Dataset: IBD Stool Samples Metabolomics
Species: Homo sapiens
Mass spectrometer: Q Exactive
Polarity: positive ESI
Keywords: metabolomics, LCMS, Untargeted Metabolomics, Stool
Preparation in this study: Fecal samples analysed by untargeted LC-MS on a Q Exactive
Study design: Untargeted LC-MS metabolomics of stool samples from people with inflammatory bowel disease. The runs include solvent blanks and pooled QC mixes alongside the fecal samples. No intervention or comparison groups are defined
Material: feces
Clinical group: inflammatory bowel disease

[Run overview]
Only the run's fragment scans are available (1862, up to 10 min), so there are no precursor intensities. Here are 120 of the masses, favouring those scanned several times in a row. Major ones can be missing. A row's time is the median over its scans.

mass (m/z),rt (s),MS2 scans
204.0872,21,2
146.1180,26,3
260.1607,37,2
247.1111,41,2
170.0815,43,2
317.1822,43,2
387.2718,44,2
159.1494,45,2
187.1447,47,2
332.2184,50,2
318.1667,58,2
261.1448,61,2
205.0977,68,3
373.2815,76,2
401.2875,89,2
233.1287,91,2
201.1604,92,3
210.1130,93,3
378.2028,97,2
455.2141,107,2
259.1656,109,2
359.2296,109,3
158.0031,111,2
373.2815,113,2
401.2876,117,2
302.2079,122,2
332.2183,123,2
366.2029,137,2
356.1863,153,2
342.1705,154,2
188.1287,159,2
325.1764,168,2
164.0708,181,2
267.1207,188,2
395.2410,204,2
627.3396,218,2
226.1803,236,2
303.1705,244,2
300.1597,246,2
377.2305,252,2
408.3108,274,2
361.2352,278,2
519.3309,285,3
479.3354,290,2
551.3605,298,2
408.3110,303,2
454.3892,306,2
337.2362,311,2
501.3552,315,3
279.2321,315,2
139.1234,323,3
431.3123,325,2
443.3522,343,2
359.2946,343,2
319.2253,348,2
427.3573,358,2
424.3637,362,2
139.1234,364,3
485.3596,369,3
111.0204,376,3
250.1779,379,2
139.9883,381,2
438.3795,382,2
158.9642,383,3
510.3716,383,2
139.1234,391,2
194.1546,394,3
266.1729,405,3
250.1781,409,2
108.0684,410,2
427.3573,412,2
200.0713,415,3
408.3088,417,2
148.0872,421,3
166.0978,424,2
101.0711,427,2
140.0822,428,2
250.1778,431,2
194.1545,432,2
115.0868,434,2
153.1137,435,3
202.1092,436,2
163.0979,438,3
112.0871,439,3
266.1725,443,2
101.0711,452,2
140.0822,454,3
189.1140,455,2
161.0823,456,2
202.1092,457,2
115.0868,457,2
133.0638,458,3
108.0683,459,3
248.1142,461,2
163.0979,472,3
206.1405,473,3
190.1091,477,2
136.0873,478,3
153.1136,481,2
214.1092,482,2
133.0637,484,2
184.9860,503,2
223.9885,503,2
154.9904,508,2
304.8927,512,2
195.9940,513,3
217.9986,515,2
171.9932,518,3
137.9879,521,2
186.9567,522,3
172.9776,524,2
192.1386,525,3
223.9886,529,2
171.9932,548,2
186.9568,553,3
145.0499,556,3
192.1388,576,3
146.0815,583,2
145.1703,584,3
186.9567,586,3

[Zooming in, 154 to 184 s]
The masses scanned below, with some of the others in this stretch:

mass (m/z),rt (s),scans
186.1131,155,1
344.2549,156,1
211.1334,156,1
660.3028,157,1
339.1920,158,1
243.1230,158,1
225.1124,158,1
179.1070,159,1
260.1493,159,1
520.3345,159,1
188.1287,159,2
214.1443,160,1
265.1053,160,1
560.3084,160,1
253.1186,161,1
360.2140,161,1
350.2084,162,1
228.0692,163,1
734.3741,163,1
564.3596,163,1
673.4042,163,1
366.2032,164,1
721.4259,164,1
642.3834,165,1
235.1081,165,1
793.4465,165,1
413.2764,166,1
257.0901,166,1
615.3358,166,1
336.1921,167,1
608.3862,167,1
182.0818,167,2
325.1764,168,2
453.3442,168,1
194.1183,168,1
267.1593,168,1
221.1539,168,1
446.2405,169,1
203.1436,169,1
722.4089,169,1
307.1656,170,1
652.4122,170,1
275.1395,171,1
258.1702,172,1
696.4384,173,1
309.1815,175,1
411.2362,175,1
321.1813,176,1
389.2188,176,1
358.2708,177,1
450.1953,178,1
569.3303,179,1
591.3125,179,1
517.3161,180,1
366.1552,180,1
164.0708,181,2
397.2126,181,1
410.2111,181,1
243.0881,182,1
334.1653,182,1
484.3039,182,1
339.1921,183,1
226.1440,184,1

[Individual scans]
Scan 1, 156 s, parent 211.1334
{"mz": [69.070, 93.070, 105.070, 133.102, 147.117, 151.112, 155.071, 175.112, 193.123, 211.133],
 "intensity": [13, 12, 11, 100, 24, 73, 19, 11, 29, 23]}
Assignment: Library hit: Jasmonic acid; C12H18O3; [M+H]+; CCC=CCC1C(=O)CCC1CC(=O)O. Compound class: Lipids and lipid-like molecules / Fatty Acyls.
Assigned peaks: 211.133 precursor | 193.123 C12H17O2+ (loss of H2O) | 175.112 C12H15O+ (loss of 2 H2O) | 155.071 C8H11O3+ (loss of C4H8) | 151.112 C10H15O+ (loss of C2H4O2) | 147.117 C11H15+ (loss of CH2O2 + H2O) | 133.102 C10H13+ (loss of C2H6O3) | 105.070 C8H9+ | 93.070 C7H9+ | 69.070 C5H9+

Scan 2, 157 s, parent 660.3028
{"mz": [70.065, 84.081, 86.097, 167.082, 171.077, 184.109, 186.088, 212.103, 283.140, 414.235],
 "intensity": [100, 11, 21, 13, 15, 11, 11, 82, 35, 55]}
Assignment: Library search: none. No formula scored well. Low-mass fragments fit 171.077 C7H11N2O3+, 167.082 C8H11N2O2+, 86.097 C5H12N+, 84.081 C5H10N+, 70.065 C4H8N+.

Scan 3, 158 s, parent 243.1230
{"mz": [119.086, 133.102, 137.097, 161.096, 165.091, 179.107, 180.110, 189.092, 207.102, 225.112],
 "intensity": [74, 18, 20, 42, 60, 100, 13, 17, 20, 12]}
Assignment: Composition C12H19O5+; not identified further. (p = 1.00).
Assigned peaks: 225.112 C12H17O4+ (loss of H2O) | 207.102 C12H15O3+ (loss of 2 H2O) | 189.092 C12H13O2+ (loss of 3 H2O) | 179.107 C11H15O2+ (loss of CH2O2 + H2O) | 165.091 C10H13O2+ (loss of C2H6O3) | 161.096 C11H13O+ | 137.097 C9H13O+ | 133.102 C10H13+ | 119.086 C9H11+

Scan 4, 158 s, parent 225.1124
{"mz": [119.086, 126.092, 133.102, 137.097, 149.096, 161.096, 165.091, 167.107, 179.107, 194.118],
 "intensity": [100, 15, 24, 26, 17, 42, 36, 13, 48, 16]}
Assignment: Composition C12H17O4+; not identified further. (p = 1.00).
Assigned peaks: 179.107 C11H15O2+ (loss of CH2O2) | 167.107 C10H15O2+ (loss of C2H2O2) | 165.091 C10H13O2+ (loss of C2H4O2) | 161.096 C11H13O+ (loss of CH2O2 + H2O) | 149.096 C10H13O+ (loss of C2H4O3) | 137.097 C9H13O+ (loss of C3H4O3) | 133.102 C10H13+ (loss of C2H4O4) | 119.086 C9H11+

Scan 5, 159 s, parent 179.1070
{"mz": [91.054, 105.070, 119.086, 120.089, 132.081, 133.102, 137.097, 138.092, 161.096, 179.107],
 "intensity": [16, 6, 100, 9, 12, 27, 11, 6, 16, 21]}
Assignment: Composition C11H15O2+; not identified further. (p = 1.00).
Assigned peaks: 179.107 precursor | 161.096 C11H13O+ (loss of H2O) | 137.097 C9H13O+ (loss of C2H2O) | 133.102 C10H13+ (loss of CH2O2) | 119.086 C9H11+ (loss of C2H4O2) | 105.070 C8H9+ (loss of C3H6O2) | 91.054 C7H7+ (loss of C4H8O2)

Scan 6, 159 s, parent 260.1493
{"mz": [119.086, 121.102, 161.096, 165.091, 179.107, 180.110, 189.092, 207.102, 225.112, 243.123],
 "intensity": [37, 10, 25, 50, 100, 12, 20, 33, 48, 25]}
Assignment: Composition C12H22NO5+; not identified further. (p = 1.00).
Assigned peaks: 243.123 C12H19O5+ (loss of NH3) | 225.112 C12H17O4+ (loss of H2O + NH3) | 207.102 C12H15O3+ (loss of 2 H2O + NH3) | 189.092 C12H13O2+ | 179.107 C11H15O2+ | 165.091 C10H13O2+ | 161.096 C11H13O+ | 121.102 C9H13+ | 119.086 C9H11+

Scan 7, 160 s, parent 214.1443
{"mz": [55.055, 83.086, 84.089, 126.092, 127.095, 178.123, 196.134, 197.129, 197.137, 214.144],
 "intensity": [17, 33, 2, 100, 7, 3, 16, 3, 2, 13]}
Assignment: Composition C11H20NO3+; not identified further. (p = 1.00).
Assigned peaks: 214.144 precursor | 196.134 C11H18NO2+ (loss of H2O) | 126.092 C7H12NO+ (loss of C4H8O2) | 83.086 C6H11+ | 55.055 C4H7+

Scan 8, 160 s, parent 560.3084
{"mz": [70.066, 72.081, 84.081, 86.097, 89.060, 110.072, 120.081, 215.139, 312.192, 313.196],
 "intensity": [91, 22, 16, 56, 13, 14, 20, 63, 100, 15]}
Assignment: Likely formula C28H41N5O7 ([M+H]+, ion C28H42N5O7+). (p = 0.92). Likely class: Polypeptides. This scan alone may not settle the call.
Assigned peaks: 312.192 C15H26N3O4+ | 215.139 C10H19N2O3+ | 120.081 C8H10N+ | 110.072 C5H8N3+ | 86.097 C5H12N+ | 84.081 C5H10N+ | 72.081 C4H10N+ | 70.066 C4H8N+
Ranked candidates for C28H41N5O7 [M+H]+: 19% CC(C)C(NC(=O)C1CCCN1C(=O)C1CCCN1C(=O)C(NC(=O)C(N)Cc1ccccc1)C(C)O)C(=O)O (in silico) | 81% not listed

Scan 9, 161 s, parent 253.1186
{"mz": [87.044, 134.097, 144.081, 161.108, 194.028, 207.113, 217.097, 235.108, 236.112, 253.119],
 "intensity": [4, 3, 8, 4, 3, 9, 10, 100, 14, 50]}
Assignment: Likely formula C12H16N2O4 ([M+H]+, ion C12H17N2O4+). (p = 0.93).
Assigned peaks: 253.119 precursor | 235.108 C12H15N2O3+ (loss of H2O) | 217.097 C12H13N2O2+ (loss of 2 H2O) | 207.113 C11H15N2O2+ (loss of CH2O2) | 144.081 C10H10N+ | 87.044 C4H7O2+
Ranked candidates for C12H16N2O4 [M+H]+: 32% 3-ethyl-2,5-pyrazinedipropanoic acid, CCc1nc(CCC(=O)O)cnc1CCC(=O)O | 13% Cc1nc(CCC(=O)O)c(C)nc1CCC(=O)O | 5% OCC1Cc2nc3c(nc2CO1)C(CO)OCC3 | 50% not listed

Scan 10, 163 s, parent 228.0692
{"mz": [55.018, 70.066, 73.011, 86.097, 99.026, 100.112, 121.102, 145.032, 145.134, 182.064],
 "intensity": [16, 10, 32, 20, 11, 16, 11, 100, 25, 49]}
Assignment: Tentative composition C10H14NO3S+. (p = 0.74).
Assigned peaks: 182.064 C9H12NOS+ (loss of CH2O2) | 145.032 C6H9O2S+ (loss of C4H5NO) | 121.102 C9H13+ | 99.026 C5H7S+ | 73.011 C3H5S+ | 70.066 C4H8N+ | 55.018 C3H3O+
Ranked candidates for C10H13NO3S [M+H]+: 11% C=CCSCC(NC(=O)C#CC)C(=O)O (in silico) | 89% not listed

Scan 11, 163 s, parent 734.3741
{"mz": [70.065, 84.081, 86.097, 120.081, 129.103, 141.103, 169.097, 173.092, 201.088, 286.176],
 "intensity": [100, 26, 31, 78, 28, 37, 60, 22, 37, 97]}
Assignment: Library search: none. No formula scored well. Low-mass fragments fit 173.092 C7H13N2O3+, 169.097 C8H13N2O2+, 141.103 C7H13N2O+, 129.103 C6H13N2O+, 120.081 C8H10N+, 86.097 C5H12N+, 84.081 C5H10N+, 70.065 C4H8N+.

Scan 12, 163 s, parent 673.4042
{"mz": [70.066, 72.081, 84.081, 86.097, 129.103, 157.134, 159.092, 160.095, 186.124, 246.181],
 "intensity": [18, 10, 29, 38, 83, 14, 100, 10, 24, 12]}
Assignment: Likely formula C33H52N8O7 ([M+H]+, ion C33H53N8O7+). (p = 0.99).
Assigned peaks: 246.181 C11H24N3O3+ | 186.124 C8H16N3O2+ | 159.092 C10H11N2+ | 157.134 C8H17N2O+ | 129.103 C6H13N2O+ | 86.097 C5H12N+ | 84.081 C5H10N+ | 72.081 C4H10N+ | 70.066 C4H8N+

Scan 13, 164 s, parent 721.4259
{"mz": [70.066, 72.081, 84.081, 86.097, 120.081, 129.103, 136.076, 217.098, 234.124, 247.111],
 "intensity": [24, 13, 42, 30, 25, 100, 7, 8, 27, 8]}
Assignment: Tentative composition C34H57N8O9+. (p = 0.53).
Assigned peaks: 234.124 C12H16N3O2+ | 217.098 C12H13N2O2+ | 136.076 C8H10NO+ | 129.103 C6H13N2O+ | 120.081 C8H10N+ | 86.097 C5H12N+ | 84.081 C5H10N+ | 72.081 C4H10N+ | 70.066 C4H8N+

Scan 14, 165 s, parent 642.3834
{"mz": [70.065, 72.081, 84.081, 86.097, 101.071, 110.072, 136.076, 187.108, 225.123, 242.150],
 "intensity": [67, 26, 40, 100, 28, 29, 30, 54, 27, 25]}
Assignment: Likely formula C29H51N7O9 ([M+H]+, ion C29H52N7O9+). (p = 0.95).
Assigned peaks: 242.150 C11H20N3O3+ | 225.123 C11H17N2O3+ | 187.108 C8H15N2O3+ | 136.076 C8H10NO+ | 110.072 C5H8N3+ | 101.071 C4H9N2O+ | 86.097 C5H12N+ | 84.081 C5H10N+ | 72.081 C4H10N+ | 70.065 C4H8N+

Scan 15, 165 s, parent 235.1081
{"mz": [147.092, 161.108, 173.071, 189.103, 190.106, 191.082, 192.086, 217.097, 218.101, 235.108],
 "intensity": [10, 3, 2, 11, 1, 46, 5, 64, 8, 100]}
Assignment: Appears at about the same time as scan 9, and the two masses fit one molecule, C12H16N2O4, as [M+H]+ there and [M+H-H2O]+ here. That would make the ion C12H15N2O3+.
Assigned peaks: 235.108 precursor | 217.097 C12H13N2O2+ (loss of H2O) | 191.082 C10H11N2O2+ (loss of C2H4O) | 189.103 C11H13N2O+ (loss of CH2O2) | 161.108 C10H13N2+ (loss of C2H2O3) | 147.092 C9H11N2+ (loss of C3H4O3)

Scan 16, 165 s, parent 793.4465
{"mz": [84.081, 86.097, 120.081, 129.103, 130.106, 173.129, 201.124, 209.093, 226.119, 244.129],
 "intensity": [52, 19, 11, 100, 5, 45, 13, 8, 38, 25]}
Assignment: Composition C37H61N8O11+; not identified further. (p = 0.97).
Assigned peaks: 244.129 C10H18N3O4+ | 226.119 C10H16N3O3+ | 209.093 C10H13N2O3+ | 201.124 C9H17N2O3+ | 173.129 C8H17N2O2+ | 129.103 C6H13N2O+ | 120.081 C8H10N+ | 86.097 C5H12N+ | 84.081 C5H10N+

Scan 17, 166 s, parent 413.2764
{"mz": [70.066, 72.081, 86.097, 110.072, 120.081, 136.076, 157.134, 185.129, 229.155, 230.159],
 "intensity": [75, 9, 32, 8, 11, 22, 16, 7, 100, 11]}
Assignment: Likely formula C20H36N4O5 ([M+H]+, ion C20H37N4O5+). (p = 0.98). Likely class: Polypeptides.
Assigned peaks: 229.155 C11H21N2O3+ | 185.129 C9H17N2O2+ | 157.134 C8H17N2O+ | 136.076 C8H10NO+ | 120.081 C8H10N+ | 110.072 C5H8N3+ | 86.097 C5H12N+ | 72.081 C4H10N+ | 70.066 C4H8N+

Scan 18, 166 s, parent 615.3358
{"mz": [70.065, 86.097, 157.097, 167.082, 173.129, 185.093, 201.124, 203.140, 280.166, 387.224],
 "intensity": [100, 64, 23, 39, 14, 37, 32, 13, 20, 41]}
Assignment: Likely formula C27H46N6O10 ([M+H]+, ion C27H47N6O10+). (p = 0.98). Likely class: Polypeptides.
Assigned peaks: 280.166 C14H22N3O3+ | 203.140 C9H19N2O3+ | 201.124 C9H17N2O3+ | 185.093 C8H13N2O3+ | 173.129 C8H17N2O2+ | 167.082 C8H11N2O2+ | 157.097 C7H13N2O2+ | 86.097 C5H12N+ | 70.065 C4H8N+

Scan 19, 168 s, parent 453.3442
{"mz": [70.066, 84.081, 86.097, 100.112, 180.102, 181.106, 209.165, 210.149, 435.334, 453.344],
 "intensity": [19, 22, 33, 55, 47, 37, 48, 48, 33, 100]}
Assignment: Tentative composition C24H45N4O4+. (p = 0.89).
Assigned peaks: 453.344 precursor | 435.334 C24H43N4O3+ (loss of H2O) | 210.149 C12H20NO2+ | 209.165 C12H21N2O+ | 180.102 C10H14NO2+ | 100.112 C6H14N+ | 86.097 C5H12N+ | 84.081 C5H10N+ | 70.066 C4H8N+

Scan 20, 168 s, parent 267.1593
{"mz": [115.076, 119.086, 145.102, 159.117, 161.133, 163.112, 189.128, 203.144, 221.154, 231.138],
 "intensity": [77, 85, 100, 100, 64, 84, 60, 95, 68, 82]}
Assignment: Composition C15H23O4+; not identified further. (p = 1.00).
Assigned peaks: 231.138 C15H19O2+ (loss of 2 H2O) | 221.154 C14H21O2+ (loss of CH2O2) | 203.144 C14H19O+ (loss of CH2O2 + H2O) | 189.128 C13H17O+ (loss of C2H6O3) | 163.112 C11H15O+ | 161.133 C12H17+ | 159.117 C12H15+ | 145.102 C11H13+ | 119.086 C9H11+ | 115.076 C6H11O2+

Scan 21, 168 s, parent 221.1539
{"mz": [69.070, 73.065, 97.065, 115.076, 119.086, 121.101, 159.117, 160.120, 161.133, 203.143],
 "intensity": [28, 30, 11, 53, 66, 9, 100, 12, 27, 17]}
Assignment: Composition C14H21O2+; not identified further. (p = 1.00).
Assigned peaks: 203.143 C14H19O+ (loss of H2O) | 161.133 C12H17+ (loss of C2H4O2) | 159.117 C12H15+ (loss of C2H6O2) | 121.101 C9H13+ | 119.086 C9H11+ | 115.076 C6H11O2+ | 97.065 C6H9O+ | 73.065 C4H9O+ | 69.070 C5H9+

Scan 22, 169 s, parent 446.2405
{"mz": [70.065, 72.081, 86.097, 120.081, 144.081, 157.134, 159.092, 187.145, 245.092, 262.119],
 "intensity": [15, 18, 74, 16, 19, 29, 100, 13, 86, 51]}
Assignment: Likely formula C22H31N5O5 ([M+H]+, ion C22H32N5O5+). (p = 0.97). Likely class: Polypeptides.
Assigned peaks: 262.119 C13H16N3O3+ | 245.092 C13H13N2O3+ | 187.145 C9H19N2O2+ | 159.092 C10H11N2+ | 157.134 C8H17N2O+ | 144.081 C10H10N+ | 120.081 C8H10N+ | 86.097 C5H12N+ | 72.081 C4H10N+ | 70.065 C4H8N+
Ranked candidates for C22H31N5O5 [M+H]+: 7% CC(C)CC(NC(=O)C(C)N)C(=O)NC(Cc1c[nH]c2ccccc12)C(=O)NCC(=O)O (in silico) | 3% CCC(C)C(NC(=O)C(C)N)C(=O)NC(Cc1c[nH]c2ccccc12)C(=O)NCC(=O)O (in silico) | 90% not listed

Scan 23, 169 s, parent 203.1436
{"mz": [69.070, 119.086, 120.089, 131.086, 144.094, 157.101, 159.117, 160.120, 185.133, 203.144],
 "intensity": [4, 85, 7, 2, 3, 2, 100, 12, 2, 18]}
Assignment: Composition C14H19O+; not identified further. (p = 0.99).
Assigned peaks: 203.144 precursor | 159.117 C12H15+ (loss of C2H4O) | 119.086 C9H11+ (loss of C5H8O)

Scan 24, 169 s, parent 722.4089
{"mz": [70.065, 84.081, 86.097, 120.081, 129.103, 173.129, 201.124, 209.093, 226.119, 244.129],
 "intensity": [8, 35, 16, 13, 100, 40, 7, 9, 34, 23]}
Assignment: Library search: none. No formula scored well. Low-mass fragments fit 173.129 C8H17N2O2+, 129.103 C6H13N2O+, 120.081 C8H10N+, 86.097 C5H12N+, 84.081 C5H10N+, 70.065 C4H8N+.

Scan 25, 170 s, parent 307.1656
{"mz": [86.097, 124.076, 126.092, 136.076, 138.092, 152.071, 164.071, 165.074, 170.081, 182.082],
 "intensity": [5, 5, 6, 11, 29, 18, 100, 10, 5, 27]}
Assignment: Composition C16H23N2O4+; not identified further. (p = 0.99).
Assigned peaks: 182.082 C9H12NO3+ | 170.081 C8H12NO3+ | 164.071 C9H10NO2+ | 152.071 C8H10NO2+ | 138.092 C8H12NO+ | 136.076 C8H10NO+ | 126.092 C7H12NO+ | 124.076 C7H10NO+ | 86.097 C5H12N+

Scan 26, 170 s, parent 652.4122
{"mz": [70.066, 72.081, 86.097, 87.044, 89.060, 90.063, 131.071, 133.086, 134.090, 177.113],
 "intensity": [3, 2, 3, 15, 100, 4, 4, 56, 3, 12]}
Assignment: C28H58O15, [M+NH4]+: HO-PEG14-OH or an isomer (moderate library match). OCCOCCOCCOCCOCCOCCOCCOCCOCCOCCOCCOCCOCCOCCO.
Assigned peaks: 177.113 C8H17O4+ | 133.086 C6H13O3+ | 131.071 C6H11O3+ | 89.060 C4H9O2+ | 87.044 C4H7O2+

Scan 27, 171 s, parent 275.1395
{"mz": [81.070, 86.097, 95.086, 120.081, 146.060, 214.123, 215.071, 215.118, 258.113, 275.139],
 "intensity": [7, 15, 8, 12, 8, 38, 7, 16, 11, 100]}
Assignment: Likely formula C15H18N2O3 ([M+H]+, ion C15H19N2O3+). (p = 0.76).
Assigned peaks: 275.139 precursor | 258.113 C15H16NO3+ (loss of NH3) | 215.118 C13H15N2O+ (loss of C2H4O2) | 215.071 C13H11O3+ (loss of C2H8N2) | 214.123 C14H16NO+ (loss of CH3NO2) | 146.060 C9H8NO+ | 120.081 C8H10N+ | 95.086 C7H11+ | 86.097 C5H12N+ | 81.070 C6H9+

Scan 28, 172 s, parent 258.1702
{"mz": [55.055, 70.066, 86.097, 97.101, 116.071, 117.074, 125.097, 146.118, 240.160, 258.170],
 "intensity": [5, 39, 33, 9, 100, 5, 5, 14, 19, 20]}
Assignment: Level 3: related to the [M+H]+ ion of 3-hydroxylauroyl proline, CCCCCCCCCC(O)CC(=O)N1CCCC1C(=O)O, with -C4H8 (-56.0626 Da). 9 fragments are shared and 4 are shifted. That gives C13H23NO4 ([M+H]+). Treat the relationship as a lead only.
Assigned peaks: 258.170 precursor | 240.160 C13H22NO3+ (loss of H2O) | 125.097 C8H13O+ | 116.071 C5H10NO2+ | 97.101 C7H13+ | 70.066 C4H8N+ | 55.055 C4H7+

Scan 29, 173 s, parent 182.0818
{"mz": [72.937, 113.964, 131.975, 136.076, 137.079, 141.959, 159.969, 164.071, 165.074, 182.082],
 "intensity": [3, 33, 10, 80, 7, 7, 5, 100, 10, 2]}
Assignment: Likely formula C9H11NO3 ([M+H]+, ion C9H12NO3+). (p = 0.90).
Assigned peaks: 182.082 precursor | 164.071 C9H10NO2+ (loss of H2O) | 136.076 C8H10NO+ (loss of CH2O2)

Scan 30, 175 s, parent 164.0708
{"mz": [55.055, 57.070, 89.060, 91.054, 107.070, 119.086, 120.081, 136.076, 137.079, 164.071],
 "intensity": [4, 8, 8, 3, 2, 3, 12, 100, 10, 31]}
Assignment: Composition C9H10NO2+; not identified further. (p = 0.95).
Assigned peaks: 164.071 precursor | 136.076 C8H10NO+ (loss of CO) | 120.081 C8H10N+ (loss of CO2) | 55.055 C4H7+

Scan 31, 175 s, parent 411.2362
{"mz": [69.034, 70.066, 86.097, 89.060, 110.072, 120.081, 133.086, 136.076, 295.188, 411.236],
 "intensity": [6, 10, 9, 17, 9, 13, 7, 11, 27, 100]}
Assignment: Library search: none. Formula candidates: C18H31N6O5+, score 0.63. Top candidate: [M+H]+ of C18H30N6O5. Assuming C18H31N6O5+: assigned product ions: 295.188 C13H23N6O2+, 136.076 C8H10NO+, 120.081 C8H10N+, 110.072 C5H8N3+, 86.097 C5H12N+, 70.066 C4H8N+, 69.034 C4H5O+.

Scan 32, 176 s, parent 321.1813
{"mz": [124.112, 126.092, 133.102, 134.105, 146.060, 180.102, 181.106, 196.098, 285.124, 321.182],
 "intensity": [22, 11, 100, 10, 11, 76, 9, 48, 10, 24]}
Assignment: Likely formula C17H24N2O4 ([M+H]+, ion C17H25N2O4+). (p = 0.83).
Assigned peaks: 321.182 precursor | 196.098 C10H14NO3+ | 180.102 C10H14NO2+ | 146.060 C9H8NO+ | 133.102 C10H13+ | 126.092 C7H12NO+ | 124.112 C8H14N+

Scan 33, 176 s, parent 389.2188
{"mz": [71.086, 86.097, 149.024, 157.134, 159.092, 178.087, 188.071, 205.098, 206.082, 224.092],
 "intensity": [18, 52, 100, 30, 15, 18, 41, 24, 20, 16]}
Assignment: [M+H]+ of C20H28N4O4; a weak lead is CCC(C)C(NC(=O)C(C)N)C(=O)NC(Cc1c[nH]c2ccccc12)C(=O)O or something close to it. (p = 0.50).
Assigned peaks: 224.092 C11H14NO4+ | 206.082 C11H12NO3+ | 205.098 C11H13N2O2+ | 188.071 C11H10NO2+ | 178.087 C10H12NO2+ | 159.092 C10H11N2+ | 157.134 C8H17N2O+ | 149.024 C8H5O3+ | 86.097 C5H12N+ | 71.086 C5H11+

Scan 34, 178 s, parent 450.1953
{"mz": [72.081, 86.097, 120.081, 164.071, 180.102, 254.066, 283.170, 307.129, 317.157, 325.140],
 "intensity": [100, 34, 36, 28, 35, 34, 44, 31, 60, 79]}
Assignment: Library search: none. No formula scored well. Low-mass fragments fit 120.081 C8H10N+, 86.097 C5H12N+, 72.081 C4H10N+.

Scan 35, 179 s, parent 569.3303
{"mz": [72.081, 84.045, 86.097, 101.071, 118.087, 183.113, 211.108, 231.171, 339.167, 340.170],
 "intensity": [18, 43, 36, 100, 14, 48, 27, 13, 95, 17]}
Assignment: Likely formula C26H44N6O8 ([M+H]+, ion C26H45N6O8+). (p = 0.94).
Assigned peaks: 339.167 C15H23N4O5+ | 231.171 C11H23N2O3+ | 211.108 C10H15N2O3+ | 183.113 C9H15N2O2+ | 118.087 C5H12NO2+ | 101.071 C4H9N2O+ | 86.097 C5H12N+ | 84.045 C4H6NO+ | 72.081 C4H10N+
Ranked candidates for C26H44N6O8 [M+H]+: 6% CCC(C)C(NC(=O)C(CCC(N)=O)NC(=O)C(NC(=O)C1CCC(=O)N1)C(C)C)C(=O)NC(C(=O)O)C(C)C (in silico) | 5% CC(C)CC(NC(=O)C(CCC(N)=O)NC(=O)C(NC(=O)C1CCC(=O)N1)C(C)C)C(=O)NC(C(=O)O)C(C)C (in silico) | 89% not listed

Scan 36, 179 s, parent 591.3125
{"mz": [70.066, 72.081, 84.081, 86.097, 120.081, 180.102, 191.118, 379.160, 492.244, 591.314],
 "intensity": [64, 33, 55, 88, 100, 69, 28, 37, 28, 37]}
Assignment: Appears at about the same time as scan 35, and the two masses fit one molecule, C26H44N6O8, as [M+H]+ there and [M+Na]+ here. That would make the ion C26H44N6NaO8+.
Assigned peaks: 591.314 precursor | 492.244 C21H35N5NaO7+ (loss of C5H9NO) | 379.160 C15H24N4NaO6+ | 191.118 C11H15N2O+ | 180.102 C10H14NO2+ | 120.081 C8H10N+ | 86.097 C5H12N+ | 84.081 C5H10N+ | 72.081 C4H10N+ | 70.066 C4H8N+

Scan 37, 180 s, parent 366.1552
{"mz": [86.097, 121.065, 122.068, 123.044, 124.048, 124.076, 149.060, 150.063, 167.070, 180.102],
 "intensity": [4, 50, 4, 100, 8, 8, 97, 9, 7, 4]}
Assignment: Likely formula C18H20O7 ([M+NH4]+, ion C18H24NO7+). (p = 0.92).
Assigned peaks: 180.102 C10H14NO2+ | 167.070 C9H11O3+ | 149.060 C9H9O2+ | 123.044 C7H7O2+ | 121.065 C8H9O+

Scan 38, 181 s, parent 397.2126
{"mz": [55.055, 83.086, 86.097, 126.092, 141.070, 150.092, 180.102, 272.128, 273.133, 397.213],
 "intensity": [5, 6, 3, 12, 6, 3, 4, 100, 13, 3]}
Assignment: Tentative composition C23H29N2O4+. (p = 0.67).
Assigned peaks: 397.213 precursor | 272.128 C16H18NO3+ | 141.070 C11H9+ | 126.092 C7H12NO+ | 83.086 C6H11+ | 55.055 C4H7+

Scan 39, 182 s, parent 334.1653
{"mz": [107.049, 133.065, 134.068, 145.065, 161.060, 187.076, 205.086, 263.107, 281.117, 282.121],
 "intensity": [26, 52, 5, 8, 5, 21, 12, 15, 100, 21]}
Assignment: Likely formula C18H20O5 ([M+NH4]+, ion C18H24NO5+). (p = 0.98).
Assigned peaks: 281.117 C18H17O3+ (loss of 2 H2O + NH3) | 263.107 C18H15O2+ | 205.086 C12H13O3+ | 187.076 C12H11O2+ | 161.060 C10H9O2+ | 145.065 C10H9O+ | 133.065 C9H9O+ | 107.049 C7H7O+

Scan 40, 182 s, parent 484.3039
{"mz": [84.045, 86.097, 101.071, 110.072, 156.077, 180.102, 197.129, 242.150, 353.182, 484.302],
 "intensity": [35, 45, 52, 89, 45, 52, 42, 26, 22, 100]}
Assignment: Likely formula C24H41N3O7 ([M+H]+, ion C24H42N3O7+). (p = 0.74). Likely class: Carboxylic acids and derivatives. This scan alone may not settle the call.
Assigned peaks: 484.302 precursor | 242.150 C11H20N3O3+ | 197.129 C10H17N2O2+ | 180.102 C10H14NO2+ | 156.077 C6H10N3O2+ | 110.072 C5H8N3+ | 101.071 C4H9N2O+ | 86.097 C5H12N+ | 84.045 C4H6NO+

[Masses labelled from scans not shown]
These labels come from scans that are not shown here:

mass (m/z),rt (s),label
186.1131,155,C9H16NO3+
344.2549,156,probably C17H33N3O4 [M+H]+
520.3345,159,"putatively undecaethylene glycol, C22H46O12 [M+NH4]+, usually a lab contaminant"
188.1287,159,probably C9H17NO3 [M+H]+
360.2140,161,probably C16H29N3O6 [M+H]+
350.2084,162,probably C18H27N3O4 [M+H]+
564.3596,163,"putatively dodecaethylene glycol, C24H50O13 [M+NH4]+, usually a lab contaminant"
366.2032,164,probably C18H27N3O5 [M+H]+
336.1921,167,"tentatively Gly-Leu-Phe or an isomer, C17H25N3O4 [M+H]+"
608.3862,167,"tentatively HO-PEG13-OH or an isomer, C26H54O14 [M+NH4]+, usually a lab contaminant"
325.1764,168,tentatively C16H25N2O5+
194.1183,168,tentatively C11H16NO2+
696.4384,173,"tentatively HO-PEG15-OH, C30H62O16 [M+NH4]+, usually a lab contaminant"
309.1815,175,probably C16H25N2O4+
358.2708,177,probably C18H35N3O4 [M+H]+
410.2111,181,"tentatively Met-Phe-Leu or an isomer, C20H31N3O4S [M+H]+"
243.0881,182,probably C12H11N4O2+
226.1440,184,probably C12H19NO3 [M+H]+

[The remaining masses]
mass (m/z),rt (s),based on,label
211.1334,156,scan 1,"putatively Jasmonic acid, C12H18O3 [M+H]+"
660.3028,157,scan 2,unknown
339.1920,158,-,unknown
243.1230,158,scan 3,C12H19O5+
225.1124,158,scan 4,C12H17O4+
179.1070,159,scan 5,C11H15O2+
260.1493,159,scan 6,C12H22NO5+
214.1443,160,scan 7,C11H20NO3+
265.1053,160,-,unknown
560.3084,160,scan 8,probably C28H41N5O7 [M+H]+
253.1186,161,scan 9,probably C12H16N2O4 [M+H]+
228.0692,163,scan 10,tentatively C10H14NO3S+
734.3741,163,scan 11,unknown
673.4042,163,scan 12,probably C33H52N8O7 [M+H]+
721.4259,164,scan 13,tentatively C34H57N8O9+
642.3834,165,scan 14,probably C29H51N7O9 [M+H]+
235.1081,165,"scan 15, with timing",probably [M+H-H2O]+ of the molecule that gives 253.1186 (C12H16N2O4)
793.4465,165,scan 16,C37H61N8O11+
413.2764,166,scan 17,probably C20H36N4O5 [M+H]+
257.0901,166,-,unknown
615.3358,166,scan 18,probably C27H46N6O10 [M+H]+
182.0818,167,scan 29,probably C9H11NO3 [M+H]+
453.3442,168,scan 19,tentatively C24H45N4O4+
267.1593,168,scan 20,C15H23O4+
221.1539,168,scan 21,C14H21O2+
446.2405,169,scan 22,probably C22H31N5O5 [M+H]+
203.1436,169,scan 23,C14H19O+
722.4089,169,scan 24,unknown
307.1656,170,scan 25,C16H23N2O4+
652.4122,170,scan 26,"tentatively HO-PEG14-OH or an isomer, C28H58O15 [M+NH4]+, usually a lab contaminant"
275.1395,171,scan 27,probably C15H18N2O3 [M+H]+
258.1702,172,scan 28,probably C13H23NO4 [M+H]+
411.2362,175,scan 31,unknown
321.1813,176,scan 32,probably C17H24N2O4 [M+H]+
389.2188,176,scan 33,"tentatively CCC(C)C(NC(=O)C(C)N)C(=O)NC(Cc1c[nH]c2ccccc12)C(=O)O or an isomer, C20H28N4O4 [M+H]+"
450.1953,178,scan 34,unknown
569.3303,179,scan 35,probably C26H44N6O8 [M+H]+
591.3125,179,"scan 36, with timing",probably [M+Na]+ of the molecule that gives 569.3303 (C26H44N6O8)
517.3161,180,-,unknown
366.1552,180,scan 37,probably C18H20O7 [M+NH4]+
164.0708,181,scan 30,C9H10NO2+
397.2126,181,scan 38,tentatively C23H29N2O4+
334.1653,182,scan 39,probably C18H20O5 [M+NH4]+
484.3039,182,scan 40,probably C24H41N3O7 [M+H]+
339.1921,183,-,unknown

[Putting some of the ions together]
- At 161 s, 2 masses probably come from one molecule, C12H16N2O4: 253.1186 [M+H]+ and 235.1081 [M+H-H2O]+.
- At 179 s, 2 masses probably come from one molecule, C26H44N6O8: 569.3303 [M+H]+ and 591.3125 [M+Na]+.